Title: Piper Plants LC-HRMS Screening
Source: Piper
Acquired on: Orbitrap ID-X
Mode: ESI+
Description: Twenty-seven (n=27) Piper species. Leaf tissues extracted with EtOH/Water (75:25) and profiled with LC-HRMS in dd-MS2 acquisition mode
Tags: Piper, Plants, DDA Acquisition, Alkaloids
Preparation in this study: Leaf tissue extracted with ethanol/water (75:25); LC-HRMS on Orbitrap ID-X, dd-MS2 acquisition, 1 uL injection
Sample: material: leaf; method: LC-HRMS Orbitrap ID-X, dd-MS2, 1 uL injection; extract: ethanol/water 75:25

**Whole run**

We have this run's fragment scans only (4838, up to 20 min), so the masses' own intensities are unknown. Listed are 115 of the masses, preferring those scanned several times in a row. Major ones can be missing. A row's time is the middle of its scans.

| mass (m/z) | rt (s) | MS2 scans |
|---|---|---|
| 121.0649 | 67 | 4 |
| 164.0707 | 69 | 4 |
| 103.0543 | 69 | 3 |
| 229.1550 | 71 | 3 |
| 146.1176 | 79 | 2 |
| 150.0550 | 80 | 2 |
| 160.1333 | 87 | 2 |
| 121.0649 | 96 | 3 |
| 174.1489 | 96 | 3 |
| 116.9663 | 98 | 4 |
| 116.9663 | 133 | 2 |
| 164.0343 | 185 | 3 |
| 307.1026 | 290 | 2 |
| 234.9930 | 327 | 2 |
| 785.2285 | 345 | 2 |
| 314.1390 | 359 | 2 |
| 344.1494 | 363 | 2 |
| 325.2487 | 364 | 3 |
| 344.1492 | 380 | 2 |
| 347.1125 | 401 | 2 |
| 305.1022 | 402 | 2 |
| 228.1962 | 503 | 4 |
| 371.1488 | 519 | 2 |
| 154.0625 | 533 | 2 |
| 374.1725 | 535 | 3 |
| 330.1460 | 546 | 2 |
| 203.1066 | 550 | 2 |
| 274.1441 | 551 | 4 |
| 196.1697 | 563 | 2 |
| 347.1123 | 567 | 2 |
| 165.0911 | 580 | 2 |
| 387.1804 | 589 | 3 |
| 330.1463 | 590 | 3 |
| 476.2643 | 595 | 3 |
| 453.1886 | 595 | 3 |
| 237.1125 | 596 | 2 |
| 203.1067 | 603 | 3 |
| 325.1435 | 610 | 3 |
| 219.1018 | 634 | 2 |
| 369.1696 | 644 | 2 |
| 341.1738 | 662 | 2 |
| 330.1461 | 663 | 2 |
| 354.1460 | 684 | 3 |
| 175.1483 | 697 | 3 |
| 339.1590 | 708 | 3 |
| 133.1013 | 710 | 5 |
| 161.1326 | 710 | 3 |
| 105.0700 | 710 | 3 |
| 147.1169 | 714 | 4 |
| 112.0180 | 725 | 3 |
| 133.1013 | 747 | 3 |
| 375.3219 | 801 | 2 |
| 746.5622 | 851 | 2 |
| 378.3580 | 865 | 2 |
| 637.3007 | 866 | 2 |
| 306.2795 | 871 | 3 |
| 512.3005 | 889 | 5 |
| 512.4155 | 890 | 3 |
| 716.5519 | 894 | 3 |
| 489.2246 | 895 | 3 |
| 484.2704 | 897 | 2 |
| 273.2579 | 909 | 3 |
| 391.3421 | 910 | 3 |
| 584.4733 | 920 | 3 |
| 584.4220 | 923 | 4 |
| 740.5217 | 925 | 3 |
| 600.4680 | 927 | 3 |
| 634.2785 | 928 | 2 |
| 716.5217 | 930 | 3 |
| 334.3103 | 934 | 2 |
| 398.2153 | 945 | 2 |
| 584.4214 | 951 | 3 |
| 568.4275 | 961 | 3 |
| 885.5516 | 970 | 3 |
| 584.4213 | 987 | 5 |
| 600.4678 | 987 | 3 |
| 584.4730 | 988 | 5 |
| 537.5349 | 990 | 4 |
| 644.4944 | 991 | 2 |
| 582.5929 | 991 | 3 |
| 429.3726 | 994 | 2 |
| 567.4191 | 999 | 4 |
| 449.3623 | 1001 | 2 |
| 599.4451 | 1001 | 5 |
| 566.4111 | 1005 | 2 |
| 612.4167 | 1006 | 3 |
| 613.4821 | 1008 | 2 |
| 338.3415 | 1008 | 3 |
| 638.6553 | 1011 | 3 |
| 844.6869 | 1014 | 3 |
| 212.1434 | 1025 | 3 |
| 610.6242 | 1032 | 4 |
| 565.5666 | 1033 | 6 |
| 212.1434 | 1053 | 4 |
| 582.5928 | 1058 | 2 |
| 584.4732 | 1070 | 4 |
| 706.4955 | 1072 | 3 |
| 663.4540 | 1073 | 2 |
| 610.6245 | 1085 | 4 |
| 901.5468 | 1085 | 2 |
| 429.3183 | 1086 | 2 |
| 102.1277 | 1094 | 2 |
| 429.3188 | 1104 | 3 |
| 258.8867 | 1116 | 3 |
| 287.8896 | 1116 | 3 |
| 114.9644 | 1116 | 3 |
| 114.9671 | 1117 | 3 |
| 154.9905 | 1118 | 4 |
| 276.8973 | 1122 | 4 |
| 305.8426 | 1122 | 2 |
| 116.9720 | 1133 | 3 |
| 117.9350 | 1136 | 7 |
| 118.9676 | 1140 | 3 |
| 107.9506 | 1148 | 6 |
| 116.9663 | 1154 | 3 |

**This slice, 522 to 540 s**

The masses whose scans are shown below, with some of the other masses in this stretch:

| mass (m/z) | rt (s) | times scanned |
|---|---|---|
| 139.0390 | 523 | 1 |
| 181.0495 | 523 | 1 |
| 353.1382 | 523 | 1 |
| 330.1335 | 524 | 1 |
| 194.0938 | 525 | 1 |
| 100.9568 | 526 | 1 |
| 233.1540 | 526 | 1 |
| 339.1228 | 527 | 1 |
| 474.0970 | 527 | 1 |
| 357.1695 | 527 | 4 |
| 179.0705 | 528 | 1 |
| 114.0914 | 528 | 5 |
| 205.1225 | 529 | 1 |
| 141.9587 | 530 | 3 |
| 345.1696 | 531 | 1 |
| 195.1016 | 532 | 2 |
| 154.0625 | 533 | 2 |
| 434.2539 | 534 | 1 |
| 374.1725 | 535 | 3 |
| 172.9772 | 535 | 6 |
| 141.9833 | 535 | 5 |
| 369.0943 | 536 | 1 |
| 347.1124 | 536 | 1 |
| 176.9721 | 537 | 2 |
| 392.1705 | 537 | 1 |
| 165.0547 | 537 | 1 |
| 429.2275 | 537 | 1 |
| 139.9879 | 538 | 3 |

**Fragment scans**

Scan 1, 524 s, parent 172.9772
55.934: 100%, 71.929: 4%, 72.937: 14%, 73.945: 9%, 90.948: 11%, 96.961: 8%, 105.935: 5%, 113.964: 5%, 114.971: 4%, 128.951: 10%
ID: Reads as inorganic or metal-containing ion.

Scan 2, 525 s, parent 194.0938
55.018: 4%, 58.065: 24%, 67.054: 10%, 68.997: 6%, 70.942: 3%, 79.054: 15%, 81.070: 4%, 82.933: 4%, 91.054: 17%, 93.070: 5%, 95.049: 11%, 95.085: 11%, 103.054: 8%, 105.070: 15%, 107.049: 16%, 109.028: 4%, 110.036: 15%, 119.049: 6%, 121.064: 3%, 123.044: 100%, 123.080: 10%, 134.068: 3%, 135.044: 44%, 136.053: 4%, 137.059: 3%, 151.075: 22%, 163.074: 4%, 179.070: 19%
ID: Fragments with one fitting formula: 151.075 C9H11O2+, 123.080 C8H11O+, 123.044 C7H7O2+, 107.049 C7H7O+, 105.070 C8H9+, 103.054 C8H7+, 95.085 C7H11+, 95.049 C6H7O+, 91.054 C7H7+, 79.054 C6H7+, 67.054 C5H7+, 58.065 C3H8N+. Commonly read as 91.054 (benzyl or tropylium), though other structures fit. No formula scored well. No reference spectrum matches.

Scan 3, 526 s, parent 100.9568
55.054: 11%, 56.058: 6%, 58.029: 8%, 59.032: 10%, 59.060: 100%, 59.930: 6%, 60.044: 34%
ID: No formula scored well. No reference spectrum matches.

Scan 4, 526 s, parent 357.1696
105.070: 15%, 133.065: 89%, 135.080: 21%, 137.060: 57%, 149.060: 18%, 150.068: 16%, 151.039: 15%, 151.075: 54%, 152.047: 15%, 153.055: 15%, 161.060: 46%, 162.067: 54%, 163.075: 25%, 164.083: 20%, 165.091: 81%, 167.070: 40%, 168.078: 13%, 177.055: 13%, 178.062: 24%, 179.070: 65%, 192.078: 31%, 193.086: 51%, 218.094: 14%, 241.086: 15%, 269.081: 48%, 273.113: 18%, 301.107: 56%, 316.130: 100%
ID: Ion formula C21H25O5+; adduct and structure open.
Peaks: 316.130 C18H20O5+•; 301.107 C17H17O5+ loss of C4H8; 273.113 C16H17O4+ loss of C5H8O; 269.081 C16H13O4+ loss of C5H12O; 241.086 C15H13O3+; 218.094 C13H14O3+•; 193.086 C11H13O3+; 192.078 C11H12O3+•; 179.070 C10H11O3+; 178.062 C10H10O3+•; 177.055 C10H9O3+; 168.078 C9H12O3+•; 167.070 C9H11O3+; 165.091 C10H13O2+; 164.083 C10H12O2+•; 163.075 C10H11O2+; 162.067 C10H10O2+•; 161.060 C10H9O2+; 153.055 C8H9O3+; 152.047 C8H8O3+•; 151.075 C9H11O2+; 151.039 C8H7O3+; 150.068 C9H10O2+•; 149.060 C9H9O2+; 137.060 C8H9O2+; 135.080 C9H11O+; 133.065 C9H9O+; 105.070 C8H9+

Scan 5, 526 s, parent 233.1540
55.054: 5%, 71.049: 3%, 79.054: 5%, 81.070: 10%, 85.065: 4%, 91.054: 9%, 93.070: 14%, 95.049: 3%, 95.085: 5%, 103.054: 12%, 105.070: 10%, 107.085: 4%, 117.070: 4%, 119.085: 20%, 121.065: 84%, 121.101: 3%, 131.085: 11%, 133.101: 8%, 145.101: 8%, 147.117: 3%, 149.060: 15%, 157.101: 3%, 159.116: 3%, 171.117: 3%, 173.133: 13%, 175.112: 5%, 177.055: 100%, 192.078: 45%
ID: Best ion formula, uncertain: C15H21O2+.
Peaks: 175.112 C12H15O+ loss of C3H6O; 173.133 C13H17+ loss of C2H4O2; 149.060 C9H9O2+ loss of C6H12; 145.101 C11H13+ loss of C4H8O2; 133.101 C10H13+; 131.085 C10H11+; 121.065 C8H9O+; 119.085 C9H11+; 105.070 C8H9+; 103.054 C8H7+; 95.085 C7H11+; 93.070 C7H9+; 91.054 C7H7+; 81.070 C6H9+; 79.054 C6H7+; 55.054 C4H7+
Candidates for C15H20O2 [M+H]+, with the chance of each: Atractylenolide II, C=C1CCCC2(C)CC3OC(=O)C(C)=C3CC12: 8%; Atlanticone C, CC1(C)C=C2C(=O)C(CO)=C3CCC3(C)C2C1: 4%; Phomophyllin A, CC1=C2OCCC2(C)C2CC(C)(C)C=C2C1=O: 3%; none of these: 85%

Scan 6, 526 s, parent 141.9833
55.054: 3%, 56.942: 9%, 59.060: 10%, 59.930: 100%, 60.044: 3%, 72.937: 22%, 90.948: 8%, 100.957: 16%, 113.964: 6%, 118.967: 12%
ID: Reads as inorganic or metal-containing ion.

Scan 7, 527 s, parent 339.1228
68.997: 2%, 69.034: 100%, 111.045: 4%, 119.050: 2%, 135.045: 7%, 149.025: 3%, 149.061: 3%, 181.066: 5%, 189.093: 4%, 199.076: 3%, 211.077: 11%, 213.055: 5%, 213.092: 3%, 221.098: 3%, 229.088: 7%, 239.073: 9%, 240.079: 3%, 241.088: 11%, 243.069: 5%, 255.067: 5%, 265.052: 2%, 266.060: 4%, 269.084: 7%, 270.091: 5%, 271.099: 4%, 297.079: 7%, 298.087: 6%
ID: C20H19O5+; most likely C20H18O5 as [M+H]+. No structure assigned. A better scan would help confirm this.
Peaks: 135.045 C8H7O2+; 69.034 C4H5O+

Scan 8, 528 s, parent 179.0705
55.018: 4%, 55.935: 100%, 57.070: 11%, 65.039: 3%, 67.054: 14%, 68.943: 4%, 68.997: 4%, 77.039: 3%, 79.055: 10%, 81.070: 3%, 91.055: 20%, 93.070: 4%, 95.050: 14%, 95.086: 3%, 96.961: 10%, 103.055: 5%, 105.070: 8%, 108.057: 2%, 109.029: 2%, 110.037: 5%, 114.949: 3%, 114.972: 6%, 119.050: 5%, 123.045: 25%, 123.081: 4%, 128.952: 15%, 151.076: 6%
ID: Ion formula C10H11O3+; adduct and structure open. A better scan would help confirm this. Much of the strong signal is not assigned to this ion.

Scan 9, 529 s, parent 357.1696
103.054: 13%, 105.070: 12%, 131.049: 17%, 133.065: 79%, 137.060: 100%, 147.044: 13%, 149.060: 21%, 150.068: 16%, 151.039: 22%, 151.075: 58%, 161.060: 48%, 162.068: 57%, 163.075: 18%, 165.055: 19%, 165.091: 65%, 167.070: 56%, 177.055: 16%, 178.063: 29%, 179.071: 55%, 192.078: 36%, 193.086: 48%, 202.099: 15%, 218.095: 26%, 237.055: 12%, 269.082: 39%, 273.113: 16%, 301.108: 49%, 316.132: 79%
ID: C21H25O5+; most likely C21H24O5 as [M+H]+. No structure assigned.
Peaks: 202.099 C13H14O2+•; 193.086 C11H13O3+; 192.078 C11H12O3+•; 179.071 C10H11O3+; 178.063 C10H10O3+•; 177.055 C10H9O3+; 167.070 C9H11O3+; 165.091 C10H13O2+; 165.055 C9H9O3+; 163.075 C10H11O2+; 162.068 C10H10O2+•; 161.060 C10H9O2+; 151.075 C9H11O2+; 151.039 C8H7O3+; 150.068 C9H10O2+•; 149.060 C9H9O2+; 147.044 C9H7O2+; 137.060 C8H9O2+; 133.065 C9H9O+; 131.049 C9H7O+; 105.070 C8H9+; 103.054 C8H7+

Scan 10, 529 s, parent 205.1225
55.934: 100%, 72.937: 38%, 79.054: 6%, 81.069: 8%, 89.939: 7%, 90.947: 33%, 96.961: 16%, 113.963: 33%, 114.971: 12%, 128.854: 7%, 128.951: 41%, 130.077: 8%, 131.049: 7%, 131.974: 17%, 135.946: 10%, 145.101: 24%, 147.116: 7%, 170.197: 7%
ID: Best ion formula, uncertain: C13H17O2+. This spectrum alone may not be enough to confirm it. Much of the strong signal is not assigned to this ion.

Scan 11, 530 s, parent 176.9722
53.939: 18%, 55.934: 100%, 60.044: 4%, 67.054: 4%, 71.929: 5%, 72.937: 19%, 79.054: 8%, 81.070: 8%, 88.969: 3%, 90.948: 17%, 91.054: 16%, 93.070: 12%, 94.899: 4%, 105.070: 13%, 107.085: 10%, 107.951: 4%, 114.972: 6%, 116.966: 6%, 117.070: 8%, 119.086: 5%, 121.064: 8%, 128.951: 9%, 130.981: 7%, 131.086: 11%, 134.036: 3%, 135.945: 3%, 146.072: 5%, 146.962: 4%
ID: Reads as inorganic or metal-containing ion.

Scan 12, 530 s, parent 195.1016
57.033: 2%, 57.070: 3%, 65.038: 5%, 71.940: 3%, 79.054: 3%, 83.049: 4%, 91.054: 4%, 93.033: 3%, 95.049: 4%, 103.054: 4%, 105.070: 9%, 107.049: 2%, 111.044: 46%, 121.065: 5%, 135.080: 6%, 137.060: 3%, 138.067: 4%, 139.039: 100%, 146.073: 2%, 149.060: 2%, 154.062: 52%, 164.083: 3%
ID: Ion formula C11H15O3+; adduct and structure open. Likely class: Phenols.
Peaks: 154.062 C8H10O3+•; 139.039 C7H7O3+ loss of C4H8; 135.080 C9H11O+ loss of C2H4O2; 121.065 C8H9O+ loss of C3H6O2; 111.044 C6H7O2+ loss of C5H8O; 105.070 C8H9+ loss of C3H6O3; 91.054 C7H7+; 83.049 C5H7O+; 65.038 C5H5+

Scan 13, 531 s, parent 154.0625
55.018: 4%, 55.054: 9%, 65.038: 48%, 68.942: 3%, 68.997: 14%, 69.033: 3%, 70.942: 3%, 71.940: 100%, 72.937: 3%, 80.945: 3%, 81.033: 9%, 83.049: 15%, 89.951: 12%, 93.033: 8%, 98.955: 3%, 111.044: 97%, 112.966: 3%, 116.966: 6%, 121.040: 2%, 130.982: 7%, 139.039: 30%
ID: Fragments with one fitting formula: 139.039 C7H7O3+, 111.044 C6H7O2+, 93.033 C6H5O+, 83.049 C5H7O+, 81.033 C5H5O+, 65.038 C5H5+, 55.054 C4H7+. No formula scored well. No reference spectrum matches.

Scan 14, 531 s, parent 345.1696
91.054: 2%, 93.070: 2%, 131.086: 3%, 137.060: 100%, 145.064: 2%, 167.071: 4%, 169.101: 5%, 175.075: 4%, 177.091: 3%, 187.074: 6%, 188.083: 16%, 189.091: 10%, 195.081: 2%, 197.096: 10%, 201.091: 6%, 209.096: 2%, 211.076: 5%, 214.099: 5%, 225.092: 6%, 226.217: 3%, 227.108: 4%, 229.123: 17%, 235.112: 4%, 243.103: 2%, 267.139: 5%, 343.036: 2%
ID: C20H25O5+; most likely C20H24O5 as [M+H]+. No structure assigned.
Peaks: 235.112 C17H15O+; 229.123 C15H17O2+; 211.076 C14H11O2+; 201.091 C13H13O2+; 197.096 C14H13O+; 189.091 C12H13O2+; 188.083 C12H12O2+•; 187.074 C12H11O2+; 175.075 C11H11O2+; 169.101 C13H13+; 137.060 C8H9O2+

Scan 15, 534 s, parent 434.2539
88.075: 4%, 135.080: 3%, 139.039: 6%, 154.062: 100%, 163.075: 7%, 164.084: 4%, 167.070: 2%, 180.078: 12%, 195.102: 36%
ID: C24H36NO6+; most likely C24H32O6 as [M+NH4]+. No structure assigned.
Peaks: 195.102 C11H15O3+; 180.078 C10H12O3+•; 163.075 C10H11O2+; 154.062 C8H10O3+•; 139.039 C7H7O3+
Candidates for C24H32O6 [M+NH4]+, with the chance of each: C=CCc1cc(OC)c(OC(C)Cc2cc(OC)c(OCC)c(OC)c2)c(OC)c1 (in silico): 12%; none of these: 88%

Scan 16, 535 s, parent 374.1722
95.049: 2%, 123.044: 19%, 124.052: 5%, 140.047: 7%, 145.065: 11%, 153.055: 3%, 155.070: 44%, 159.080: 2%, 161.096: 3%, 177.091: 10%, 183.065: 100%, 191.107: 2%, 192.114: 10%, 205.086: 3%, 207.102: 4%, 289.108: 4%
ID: Fragments with one fitting formula: 155.070 C8H11O3+, 123.044 C7H7O2+. No formula scored well. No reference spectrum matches.

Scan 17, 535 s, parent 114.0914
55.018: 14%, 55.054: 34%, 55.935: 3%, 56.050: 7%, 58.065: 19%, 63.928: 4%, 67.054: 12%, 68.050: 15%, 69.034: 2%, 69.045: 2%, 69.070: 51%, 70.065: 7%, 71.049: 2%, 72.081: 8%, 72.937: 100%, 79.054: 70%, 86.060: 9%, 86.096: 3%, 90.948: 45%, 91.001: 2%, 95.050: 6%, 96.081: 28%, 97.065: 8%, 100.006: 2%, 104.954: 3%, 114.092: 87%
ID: C6H12NO+; most likely C6H11NO as [M+H]+. No structure assigned.
Peaks: 114.092 C6H12NO+ (precursor); 97.065 C6H9O+ loss of NH3; 96.081 C6H10N+ loss of H2O; 86.060 C4H8NO+ loss of C2H4; 79.054 C6H7+ loss of H2O + NH3; 72.081 C4H10N+ loss of C2H2O; 70.065 C4H8N+ loss of C2H4O; 69.070 C5H9+ loss of CH3NO; 68.050 C4H6N+ loss of C2H6O; 67.054 C5H7+ loss of CH5NO; 58.065 C3H8N+ loss of C3H4O; 56.050 C3H6N+ loss of C3H6O; 55.054 C4H7+ loss of C2H5NO; 55.018 C3H3O+ loss of C3H9N
Candidates, with the chance of each: Caprolactam, OC1=NCCCCC1 as [M+H]+: 12%; Aminocaproic acid, NCCCCCC(=O)O as [M+H-H2O]+: 4%; Leucine, CC(C)CC(N)C(=O)O as [M+H-H2O]+: 4%; 3-iminohexan-2-one, CCCC(=N)C(C)=O as [M+H]+: 3%; none of these: 77%

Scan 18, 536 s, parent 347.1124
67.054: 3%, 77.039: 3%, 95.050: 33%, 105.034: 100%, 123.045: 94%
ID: Ion formula C18H19O7+; adduct and structure open.
Peaks: 123.045 C7H7O2+; 105.034 C7H5O+; 95.050 C6H7O+
Candidates, with the chance of each: CC(=O)OC1C=CC2OC2(COC(=O)c2ccccc2)C1OC(C)=O as [M+H]+: 13%; CC(=O)OC1C=CC(O)C(O)(COC(=O)c2ccccc2)C1OC(C)=O as [M+H-H2O]+: 3%; none of these: 84%

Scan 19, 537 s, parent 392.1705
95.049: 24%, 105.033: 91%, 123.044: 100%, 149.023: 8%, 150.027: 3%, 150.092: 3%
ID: Ion formula C20H26NO7+; adduct and structure open. Likely class: Benzene and substituted derivatives.
Peaks: 149.023 C8H5O3+; 123.044 C7H7O2+; 105.033 C7H5O+; 95.049 C6H7O+

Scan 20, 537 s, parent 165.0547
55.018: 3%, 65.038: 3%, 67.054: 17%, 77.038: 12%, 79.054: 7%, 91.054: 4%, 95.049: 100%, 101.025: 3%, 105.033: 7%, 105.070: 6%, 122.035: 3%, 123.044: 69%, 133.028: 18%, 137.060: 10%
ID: Ion formula C9H9O3+; adduct and structure open.
Peaks: 137.060 C8H9O2+ loss of CO; 133.028 C8H5O2+ loss of CH4O; 123.044 C7H7O2+ loss of C2H2O; 105.033 C7H5O+ loss of C2H4O2; 95.049 C6H7O+ loss of C3H2O2; 91.054 C7H7+ loss of C2H2O3; 79.054 C6H7+ loss of C3H2O3; 77.038 C6H5+ loss of C3H4O3; 67.054 C5H7+ loss of C4H2O3

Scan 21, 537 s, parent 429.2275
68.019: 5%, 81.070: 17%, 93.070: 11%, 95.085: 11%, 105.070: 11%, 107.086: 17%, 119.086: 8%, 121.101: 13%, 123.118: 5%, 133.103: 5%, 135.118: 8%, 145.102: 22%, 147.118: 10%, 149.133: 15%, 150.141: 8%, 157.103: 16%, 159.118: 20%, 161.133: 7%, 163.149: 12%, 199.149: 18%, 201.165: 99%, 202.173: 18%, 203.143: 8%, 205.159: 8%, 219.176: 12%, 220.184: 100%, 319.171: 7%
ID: Fragments with one fitting formula: 161.133 C12H17+, 121.101 C9H13+, 119.086 C9H11+, 107.086 C8H11+, 105.070 C8H9+, 95.085 C7H11+, 93.070 C7H9+, 81.070 C6H9+. No formula scored well. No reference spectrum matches.

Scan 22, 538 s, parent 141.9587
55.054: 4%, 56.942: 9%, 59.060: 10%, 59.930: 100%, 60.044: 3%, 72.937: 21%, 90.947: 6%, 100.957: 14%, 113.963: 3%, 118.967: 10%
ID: Reads as inorganic or metal-containing ion.

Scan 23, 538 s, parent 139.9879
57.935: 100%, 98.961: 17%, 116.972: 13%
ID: Reads as inorganic or metal-containing ion.

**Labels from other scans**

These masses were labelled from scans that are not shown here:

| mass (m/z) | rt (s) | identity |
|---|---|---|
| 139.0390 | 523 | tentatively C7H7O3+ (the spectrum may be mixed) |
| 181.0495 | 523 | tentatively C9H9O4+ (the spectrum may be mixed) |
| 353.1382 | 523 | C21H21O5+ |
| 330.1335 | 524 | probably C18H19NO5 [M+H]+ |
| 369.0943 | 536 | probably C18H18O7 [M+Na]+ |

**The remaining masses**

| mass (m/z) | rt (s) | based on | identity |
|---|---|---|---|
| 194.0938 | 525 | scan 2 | unassigned |
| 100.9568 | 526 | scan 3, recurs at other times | unassigned (perhaps background, or a peak's tail) |
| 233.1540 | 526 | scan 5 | tentatively C15H21O2+ |
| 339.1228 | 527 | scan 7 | probably C20H18O5 [M+H]+ |
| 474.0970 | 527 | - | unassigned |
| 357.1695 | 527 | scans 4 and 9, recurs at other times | probably C21H24O5 [M+H]+ (perhaps background, or a peak's tail) |
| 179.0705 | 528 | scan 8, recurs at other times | probably C10H11O3+ (the spectrum may be mixed) (perhaps background, or a peak's tail) |
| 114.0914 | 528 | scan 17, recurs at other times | probably C6H11NO [M+H]+ (perhaps background, or a peak's tail) |
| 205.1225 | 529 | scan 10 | tentatively C13H17O2+ (the spectrum may be mixed) |
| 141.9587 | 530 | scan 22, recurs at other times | probably an inorganic or metal-containing ion (perhaps background, or a peak's tail) |
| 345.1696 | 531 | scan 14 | probably C20H24O5 [M+H]+ |
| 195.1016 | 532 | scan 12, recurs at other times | C11H15O3+ (perhaps background, or a peak's tail) |
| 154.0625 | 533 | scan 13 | unassigned |
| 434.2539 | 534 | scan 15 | probably C24H32O6 [M+NH4]+ |
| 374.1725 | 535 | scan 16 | unassigned |
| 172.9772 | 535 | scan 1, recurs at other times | probably an inorganic or metal-containing ion (perhaps background, or a peak's tail) |
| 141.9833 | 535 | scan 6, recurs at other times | probably an inorganic or metal-containing ion (perhaps background, or a peak's tail) |
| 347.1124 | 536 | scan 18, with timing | probably [M+H]+ of the molecule that gives 369.0943 (C18H18O7) |
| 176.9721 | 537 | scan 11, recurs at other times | probably an inorganic or metal-containing ion (perhaps background, or a peak's tail) |
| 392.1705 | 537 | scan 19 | C20H26NO7+ |
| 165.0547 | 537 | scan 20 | C9H9O3+ |
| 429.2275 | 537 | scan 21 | unassigned |
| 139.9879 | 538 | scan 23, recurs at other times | probably an inorganic or metal-containing ion (perhaps background, or a peak's tail) |

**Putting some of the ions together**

- At 536 s, 2 masses probably come from one molecule, C18H18O7: 369.0943 [M+Na]+ and 347.1124 [M+H]+.